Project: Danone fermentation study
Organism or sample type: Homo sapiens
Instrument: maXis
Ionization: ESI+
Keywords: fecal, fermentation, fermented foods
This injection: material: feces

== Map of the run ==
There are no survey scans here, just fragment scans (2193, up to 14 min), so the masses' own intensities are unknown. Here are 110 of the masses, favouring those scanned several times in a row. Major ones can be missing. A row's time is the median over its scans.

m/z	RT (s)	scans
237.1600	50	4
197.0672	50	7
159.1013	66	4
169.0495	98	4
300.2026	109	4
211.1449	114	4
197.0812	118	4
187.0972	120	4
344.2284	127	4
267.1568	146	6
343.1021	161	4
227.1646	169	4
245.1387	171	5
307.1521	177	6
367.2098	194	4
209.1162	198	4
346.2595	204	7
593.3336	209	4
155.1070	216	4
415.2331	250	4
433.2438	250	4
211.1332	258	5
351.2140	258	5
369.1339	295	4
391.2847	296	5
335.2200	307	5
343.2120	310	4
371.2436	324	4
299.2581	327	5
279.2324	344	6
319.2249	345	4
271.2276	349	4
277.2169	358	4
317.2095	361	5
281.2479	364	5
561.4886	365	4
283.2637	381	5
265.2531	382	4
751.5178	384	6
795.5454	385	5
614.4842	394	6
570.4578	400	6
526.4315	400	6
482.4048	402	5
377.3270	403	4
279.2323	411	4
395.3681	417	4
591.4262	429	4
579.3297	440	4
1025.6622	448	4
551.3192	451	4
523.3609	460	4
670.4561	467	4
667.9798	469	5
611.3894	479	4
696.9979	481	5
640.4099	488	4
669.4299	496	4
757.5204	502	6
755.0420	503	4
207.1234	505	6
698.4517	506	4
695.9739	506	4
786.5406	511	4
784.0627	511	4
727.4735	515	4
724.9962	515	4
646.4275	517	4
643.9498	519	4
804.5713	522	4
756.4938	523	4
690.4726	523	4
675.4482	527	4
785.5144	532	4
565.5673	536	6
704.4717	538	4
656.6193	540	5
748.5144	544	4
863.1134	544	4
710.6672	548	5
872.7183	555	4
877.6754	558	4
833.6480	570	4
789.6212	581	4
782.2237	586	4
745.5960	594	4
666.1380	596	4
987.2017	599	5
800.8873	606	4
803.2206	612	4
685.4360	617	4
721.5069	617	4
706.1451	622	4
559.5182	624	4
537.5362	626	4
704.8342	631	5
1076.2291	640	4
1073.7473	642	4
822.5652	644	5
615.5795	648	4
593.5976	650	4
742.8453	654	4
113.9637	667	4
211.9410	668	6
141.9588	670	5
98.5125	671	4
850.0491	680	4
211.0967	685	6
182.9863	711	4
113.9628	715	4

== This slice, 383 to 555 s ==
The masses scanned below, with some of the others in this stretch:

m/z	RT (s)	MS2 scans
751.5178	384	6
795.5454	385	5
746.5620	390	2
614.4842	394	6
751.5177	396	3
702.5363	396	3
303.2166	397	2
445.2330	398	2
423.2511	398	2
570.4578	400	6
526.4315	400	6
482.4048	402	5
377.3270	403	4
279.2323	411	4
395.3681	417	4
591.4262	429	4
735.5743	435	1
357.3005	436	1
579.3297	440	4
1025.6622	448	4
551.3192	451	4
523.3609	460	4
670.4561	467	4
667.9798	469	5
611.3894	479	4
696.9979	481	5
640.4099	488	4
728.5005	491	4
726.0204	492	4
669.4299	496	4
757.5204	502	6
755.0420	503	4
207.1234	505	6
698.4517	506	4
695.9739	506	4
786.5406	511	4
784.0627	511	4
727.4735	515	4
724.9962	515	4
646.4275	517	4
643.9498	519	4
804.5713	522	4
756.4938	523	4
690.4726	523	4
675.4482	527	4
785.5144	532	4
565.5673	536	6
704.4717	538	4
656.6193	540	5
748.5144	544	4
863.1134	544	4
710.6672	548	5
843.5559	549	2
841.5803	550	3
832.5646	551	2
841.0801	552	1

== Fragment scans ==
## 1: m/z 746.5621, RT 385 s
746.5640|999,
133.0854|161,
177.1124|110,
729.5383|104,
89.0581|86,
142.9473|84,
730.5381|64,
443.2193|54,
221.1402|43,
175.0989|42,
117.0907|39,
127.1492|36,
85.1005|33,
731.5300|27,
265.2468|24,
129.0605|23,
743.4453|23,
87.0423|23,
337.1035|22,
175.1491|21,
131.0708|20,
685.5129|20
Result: Best ion formula, uncertain: C37H80NO13+. (p = 0.75).
Assigned peaks:
  85.1005 C6H13+
  117.0907 C6H13O2+
  127.1492 C9H19+
  131.0708 C6H11O3+
  133.0854 C6H13O3+
  175.0989 C11H13NO+•
  175.1491 C13H19+
  177.1124 C8H17O4+
  685.5129 C35H73O12+ (C2H7NO lost)
  729.5383 C37H77O13+ (NH3 lost)
  746.5640 precursor

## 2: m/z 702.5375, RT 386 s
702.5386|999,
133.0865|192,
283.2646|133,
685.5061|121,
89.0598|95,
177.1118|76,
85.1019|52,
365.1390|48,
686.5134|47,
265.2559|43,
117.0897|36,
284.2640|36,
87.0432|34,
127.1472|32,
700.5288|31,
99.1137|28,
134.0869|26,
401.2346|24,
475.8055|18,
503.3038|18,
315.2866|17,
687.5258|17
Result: Best ion formula, uncertain: C35H76NO12+. (p = 0.80). Class: Organooxygen compounds. A better scan would help confirm this.
Assigned peaks:
  85.1019 C6H13+
  87.0432 C4H7O2+
  89.0598 C4H9O2+
  133.0865 C6H13O3+
  177.1118 C8H17O4+
  283.2646 C18H35O2+
  702.5386 precursor
Structure candidates for C35H72O12 [M+NH4]+, most likely first:
  CCCCCCCCCCCCCOCCOCCOCCOCCOCCOCCOCCOCCOCCOCCOCCO 14%
  something else 86%

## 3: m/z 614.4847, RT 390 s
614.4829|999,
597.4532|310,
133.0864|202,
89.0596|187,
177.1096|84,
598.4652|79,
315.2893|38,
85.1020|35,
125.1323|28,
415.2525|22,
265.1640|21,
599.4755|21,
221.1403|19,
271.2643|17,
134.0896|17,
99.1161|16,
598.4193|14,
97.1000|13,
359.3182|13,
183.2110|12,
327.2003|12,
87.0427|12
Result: Composition C31H68NO10+; not identified further.

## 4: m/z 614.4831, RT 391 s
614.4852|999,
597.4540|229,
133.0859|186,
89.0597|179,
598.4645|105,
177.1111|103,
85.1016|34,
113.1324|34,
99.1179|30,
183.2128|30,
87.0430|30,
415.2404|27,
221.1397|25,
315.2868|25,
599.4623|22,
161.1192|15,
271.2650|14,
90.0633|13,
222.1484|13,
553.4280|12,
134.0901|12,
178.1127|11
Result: Best ion formula, uncertain: C31H68NO10+. A better scan would help confirm this.

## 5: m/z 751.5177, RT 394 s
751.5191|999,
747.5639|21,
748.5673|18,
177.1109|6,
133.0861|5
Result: Composition C37H76NaO13+; not identified further. This ion alone may not settle the call.

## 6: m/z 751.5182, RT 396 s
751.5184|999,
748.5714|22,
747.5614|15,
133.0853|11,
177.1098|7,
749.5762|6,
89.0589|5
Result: Composition C37H76NaO13+; not identified further. This ion alone may not settle the call.

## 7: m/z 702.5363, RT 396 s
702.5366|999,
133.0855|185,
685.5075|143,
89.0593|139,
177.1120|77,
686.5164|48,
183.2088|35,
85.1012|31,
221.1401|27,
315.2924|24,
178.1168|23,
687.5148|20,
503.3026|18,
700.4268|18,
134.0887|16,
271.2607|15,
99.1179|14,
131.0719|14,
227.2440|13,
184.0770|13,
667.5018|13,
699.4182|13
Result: Tentatively CCCCCCCCCCCCCOCCOCCOCCOCCOCCOCCOCCOCCOCCOCCOCCO or a related isomer (C35H72O12, [M+NH4]+). (p = 0.51). Class: Organooxygen compounds.
Assigned peaks:
  85.1012 C6H13+
  89.0593 C4H9O2+
  99.1179 C7H15+
  133.0855 C6H13O3+
  177.1120 C8H17O4+
  315.2924 C22H37N+•
  667.5018 C35H71O11+ (H2O + NH3 lost)
  685.5075 C35H73O12+ (NH3 lost)
  702.5366 precursor
Structure candidates for C35H72O12 [M+NH4]+, most likely first:
  CCCCCCCCCCCCCOCCOCCOCCOCCOCCOCCOCCOCCOCCOCCOCCO 41%
  CC(C)CCCCCCCCCCOCCOCCOCCOCCOCCOCCOCCOCCOCCOCCOCCO 7%
  something else 52%

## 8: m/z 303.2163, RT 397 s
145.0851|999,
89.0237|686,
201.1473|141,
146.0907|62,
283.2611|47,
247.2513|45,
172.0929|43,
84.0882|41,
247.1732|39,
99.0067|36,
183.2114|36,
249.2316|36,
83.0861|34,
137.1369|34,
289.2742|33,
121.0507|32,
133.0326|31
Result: Likely formula C16H30O5 ([M+H]+, ion C16H31O5+). A better scan would help confirm this. (p = 0.90).
Assigned peaks:
  89.0237 C3H5O3+
  145.0851 C7H13O3+ (C9H18O2 lost)
Structure candidates for C16H30O5 [M+H]+, most likely first:
  dibutyl 2-butoxybutanedioate, CCCCOC(=O)CC(OCCCC)C(=O)OCCCC 45%
  bis(2-methylpropyl) 2-(2-methylpropoxy)butanedioate, CC(C)COC(=O)CC(OCC(C)C)C(=O)OCC(C)C 13%
  something else 42%

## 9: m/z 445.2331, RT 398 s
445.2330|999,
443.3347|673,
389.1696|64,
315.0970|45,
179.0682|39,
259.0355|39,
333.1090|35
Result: Best ion formula, uncertain: C20H39NaO7P+.

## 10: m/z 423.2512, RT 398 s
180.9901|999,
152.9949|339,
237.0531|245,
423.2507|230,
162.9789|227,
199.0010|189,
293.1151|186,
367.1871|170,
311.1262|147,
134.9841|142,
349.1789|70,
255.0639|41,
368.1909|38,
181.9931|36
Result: Likely dibutyl 2-dibutoxyphosphorylbutanedioate, CCCCOC(=O)CC(C(=O)OCCCC)P(=O)(OCCCC)OCCCC (C20H39O7P, [M+H]+). (p = 0.76).
Assigned peaks:
  134.9841 C3H4O4P+
  152.9949 C3H6O5P+
  162.9789 C4H4O5P+
  180.9901 C4H6O6P+
  199.0010 C4H8O7P+
  237.0531 C8H14O6P+ (C12H26O lost)
  255.0639 C8H16O7P+ (C12H24 lost)
  293.1151 C12H22O6P+ (C8H18O lost)
  311.1262 C12H24O7P+ (C8H16 lost)
  349.1789 C16H30O6P+ (C4H10O lost)
  367.1871 C16H32O7P+ (C4H8 lost)
  423.2507 precursor
Structure candidates for C20H39O7P [M+H]+, most likely first:
  dibutyl 2-dibutoxyphosphorylbutanedioate, CCCCOC(=O)CC(C(=O)OCCCC)P(=O)(OCCCC)OCCCC 76%
  something else 24%

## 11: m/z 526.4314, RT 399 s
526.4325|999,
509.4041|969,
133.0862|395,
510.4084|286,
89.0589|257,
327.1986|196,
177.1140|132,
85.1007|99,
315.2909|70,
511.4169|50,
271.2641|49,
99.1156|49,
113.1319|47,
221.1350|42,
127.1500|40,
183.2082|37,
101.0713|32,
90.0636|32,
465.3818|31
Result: Best ion formula, uncertain: C27H60NO8+. This ion alone may not settle the call. (p = 0.86).
Assigned peaks:
  85.1007 C6H13+
  113.1319 C8H17+
  271.2641 C17H35O2+
  509.4041 C27H57O8+ (NH3 lost)
  526.4325 precursor

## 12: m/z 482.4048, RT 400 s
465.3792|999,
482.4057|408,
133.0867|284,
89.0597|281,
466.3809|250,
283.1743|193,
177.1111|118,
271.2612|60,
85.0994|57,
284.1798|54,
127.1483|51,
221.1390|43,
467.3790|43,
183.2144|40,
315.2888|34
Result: Likely formula C25H52O7 ([M+NH4]+, ion C25H56NO7+). (p = 0.90). Class: Organooxygen compounds.
Assigned peaks:
  127.1483 C9H19+
  283.1743 C12H27O7+ (C13H29N lost)
  465.3792 C25H53O7+ (NH3 lost)
  482.4057 precursor
Structure candidates for C25H52O7 [M+NH4]+, most likely first:
  CCCCCCCCCCCCCOCCOCCOCCOCCOCCOCCO 33%
  CC(C)CCCCCCCCCCOCCOCCOCCOCCOCCOCCO 15%
  something else 52%

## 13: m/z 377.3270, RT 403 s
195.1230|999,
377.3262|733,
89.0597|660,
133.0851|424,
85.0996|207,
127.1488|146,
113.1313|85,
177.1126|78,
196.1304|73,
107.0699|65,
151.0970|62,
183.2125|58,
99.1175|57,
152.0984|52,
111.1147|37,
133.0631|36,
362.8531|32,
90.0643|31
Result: Best ion formula, uncertain: C21H45O5+. This ion alone may not settle the call. (p = 0.80).
Assigned peaks:
  99.1175 C7H15+
  107.0699 C4H11O3+
  127.1488 C9H19+
  151.0970 C6H15O4+
  195.1230 C8H19O5+ (C13H26 lost)
  377.3262 precursor

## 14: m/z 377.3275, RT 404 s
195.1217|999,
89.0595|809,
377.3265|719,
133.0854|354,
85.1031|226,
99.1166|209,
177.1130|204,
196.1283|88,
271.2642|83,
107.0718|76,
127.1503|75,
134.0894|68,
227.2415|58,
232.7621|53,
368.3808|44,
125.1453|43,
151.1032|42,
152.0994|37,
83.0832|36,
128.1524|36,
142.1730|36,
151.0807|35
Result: Fragments with one fitting formula: 99.1166 C7H15+, 89.0595 C4H9O2+.

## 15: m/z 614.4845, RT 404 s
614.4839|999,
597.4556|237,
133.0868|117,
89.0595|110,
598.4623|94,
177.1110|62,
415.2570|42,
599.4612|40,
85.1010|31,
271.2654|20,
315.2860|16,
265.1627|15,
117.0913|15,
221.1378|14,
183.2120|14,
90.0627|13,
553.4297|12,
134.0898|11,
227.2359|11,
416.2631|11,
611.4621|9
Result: Best ion formula, uncertain: C31H68NO10+. This ion alone may not settle the call. (p = 0.84).
Assigned peaks:
  85.1010 C6H13+
  89.0595 C4H9O2+
  117.0913 C6H13O2+
  133.0868 C6H13O3+
  221.1378 C10H21O5+
  553.4297 C29H61O9+ (C2H7NO lost)
  597.4556 C31H65O10+ (NH3 lost)
  614.4839 precursor

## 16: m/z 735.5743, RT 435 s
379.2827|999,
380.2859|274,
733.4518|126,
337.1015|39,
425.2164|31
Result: Composition C42H80NaO8+; not identified further. (p = 0.95).
Assigned peaks:
  379.2827 C21H40NaO4+

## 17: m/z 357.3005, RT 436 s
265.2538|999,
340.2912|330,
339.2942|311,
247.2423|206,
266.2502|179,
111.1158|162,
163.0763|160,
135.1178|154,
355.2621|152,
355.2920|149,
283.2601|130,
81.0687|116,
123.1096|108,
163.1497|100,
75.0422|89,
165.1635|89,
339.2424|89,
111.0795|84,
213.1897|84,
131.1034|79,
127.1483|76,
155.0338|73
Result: Tentatively the lipid MG 18:1 (C21H40O4, [M+H]+).

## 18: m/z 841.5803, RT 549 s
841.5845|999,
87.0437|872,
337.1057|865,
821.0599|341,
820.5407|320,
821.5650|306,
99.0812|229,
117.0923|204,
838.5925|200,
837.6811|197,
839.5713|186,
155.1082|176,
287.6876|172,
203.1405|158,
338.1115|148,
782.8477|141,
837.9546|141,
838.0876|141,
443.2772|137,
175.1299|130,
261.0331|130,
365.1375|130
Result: Fragments with one fitting formula: 99.0812 C6H11O+, 87.0437 C4H7O2+.

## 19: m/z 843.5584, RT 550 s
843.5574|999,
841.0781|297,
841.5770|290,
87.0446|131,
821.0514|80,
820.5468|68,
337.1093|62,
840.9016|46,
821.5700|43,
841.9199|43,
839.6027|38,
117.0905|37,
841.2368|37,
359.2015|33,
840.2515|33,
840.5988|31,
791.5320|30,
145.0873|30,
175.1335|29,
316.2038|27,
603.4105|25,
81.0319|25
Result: Fragments with one fitting formula: 87.0446 C4H7O2+.

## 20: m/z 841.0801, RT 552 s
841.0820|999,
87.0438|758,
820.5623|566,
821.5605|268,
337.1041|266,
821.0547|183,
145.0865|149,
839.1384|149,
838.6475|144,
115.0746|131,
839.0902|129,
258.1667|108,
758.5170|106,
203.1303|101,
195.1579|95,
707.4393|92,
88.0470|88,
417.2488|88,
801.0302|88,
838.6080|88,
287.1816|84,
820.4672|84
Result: Fragments with one fitting formula: 145.0865 C7H13O3+, 87.0438 C4H7O2+.

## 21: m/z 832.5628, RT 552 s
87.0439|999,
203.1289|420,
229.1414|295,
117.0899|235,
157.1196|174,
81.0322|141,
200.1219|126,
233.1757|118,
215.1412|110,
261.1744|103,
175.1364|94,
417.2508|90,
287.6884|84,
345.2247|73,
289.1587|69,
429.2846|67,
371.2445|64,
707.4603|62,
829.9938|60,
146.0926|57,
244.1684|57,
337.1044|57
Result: Fragments with one fitting formula: 146.0926 C5H12N3O2+, 87.0439 C4H7O2+.

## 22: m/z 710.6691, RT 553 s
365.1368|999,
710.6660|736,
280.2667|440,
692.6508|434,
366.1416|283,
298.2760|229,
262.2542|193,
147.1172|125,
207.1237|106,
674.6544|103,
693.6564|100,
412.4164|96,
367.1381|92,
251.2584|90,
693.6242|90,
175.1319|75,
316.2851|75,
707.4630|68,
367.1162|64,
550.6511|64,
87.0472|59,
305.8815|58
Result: Composition C44H88NO5+; not identified further. A better scan would help confirm this.

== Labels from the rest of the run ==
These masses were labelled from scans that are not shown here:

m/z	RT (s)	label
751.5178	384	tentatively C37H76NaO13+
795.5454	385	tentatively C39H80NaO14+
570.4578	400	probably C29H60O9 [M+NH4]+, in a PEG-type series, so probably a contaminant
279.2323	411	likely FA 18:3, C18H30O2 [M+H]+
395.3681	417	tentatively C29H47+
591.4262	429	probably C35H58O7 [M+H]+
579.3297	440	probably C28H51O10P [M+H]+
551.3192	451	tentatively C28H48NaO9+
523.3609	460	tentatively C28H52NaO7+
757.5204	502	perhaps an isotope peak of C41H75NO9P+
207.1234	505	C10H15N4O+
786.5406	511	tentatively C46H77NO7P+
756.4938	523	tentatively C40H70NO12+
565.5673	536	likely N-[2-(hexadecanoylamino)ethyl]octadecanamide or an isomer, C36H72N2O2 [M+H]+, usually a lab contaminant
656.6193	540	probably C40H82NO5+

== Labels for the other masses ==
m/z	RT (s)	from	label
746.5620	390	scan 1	tentatively C37H80NO13+, in a PEG-type series, so probably a contaminant
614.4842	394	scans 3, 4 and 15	probably C31H68NO10+, in a PEG-type series, so probably a contaminant
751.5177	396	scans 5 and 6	probably C37H76NaO13+
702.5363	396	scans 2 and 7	tentatively CCCCCCCCCCCCCOCCOCCOCCOCCOCCOCCOCCOCCOCCOCCOCCO or an isomer, C35H72O12 [M+NH4]+, usually a lab contaminant
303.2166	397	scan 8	probably C16H30O5 [M+H]+
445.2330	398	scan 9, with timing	probably [M+Na]+ of the molecule that gives 423.2511 (likely dibutyl 2-dibutoxyphosphorylbutanedioate), usually a lab contaminant
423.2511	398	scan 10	likely dibutyl 2-dibutoxyphosphorylbutanedioate, C20H39O7P [M+H]+, usually a lab contaminant
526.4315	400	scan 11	tentatively C27H60NO8+, in a PEG-type series, so probably a contaminant
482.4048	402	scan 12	probably C25H52O7 [M+NH4]+, in a PEG-type series, so probably a contaminant
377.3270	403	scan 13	tentatively C21H45O5+
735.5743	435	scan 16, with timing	probably [2M+Na]+ of the molecule that gives 357.3005 (tentatively MG 18:1)
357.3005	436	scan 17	tentatively MG 18:1, C21H40O4 [M+H]+
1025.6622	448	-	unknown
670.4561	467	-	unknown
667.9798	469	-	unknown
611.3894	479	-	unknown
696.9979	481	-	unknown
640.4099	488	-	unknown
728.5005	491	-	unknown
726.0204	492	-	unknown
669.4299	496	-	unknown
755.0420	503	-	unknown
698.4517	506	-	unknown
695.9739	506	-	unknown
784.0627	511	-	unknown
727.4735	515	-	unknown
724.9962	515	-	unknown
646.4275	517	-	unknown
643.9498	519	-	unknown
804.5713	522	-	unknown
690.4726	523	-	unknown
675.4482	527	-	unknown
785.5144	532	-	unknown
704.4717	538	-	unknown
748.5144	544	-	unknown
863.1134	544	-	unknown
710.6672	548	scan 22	probably C44H88NO5+
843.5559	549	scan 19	unknown
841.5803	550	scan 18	unknown
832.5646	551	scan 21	unknown
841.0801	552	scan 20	unknown

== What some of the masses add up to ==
- At 398 s, 2 masses probably come from one molecule, likely dibutyl 2-dibutoxyphosphorylbutanedioate (C20H39O7P), usually a lab contaminant: 423.2511 [M+H]+ and 445.2330 [M+Na]+.
- At 436 s, 2 masses probably come from one molecule, tentatively MG 18:1 (C21H40O4): 357.3005 [M+H]+ and 735.5743 [2M+Na]+.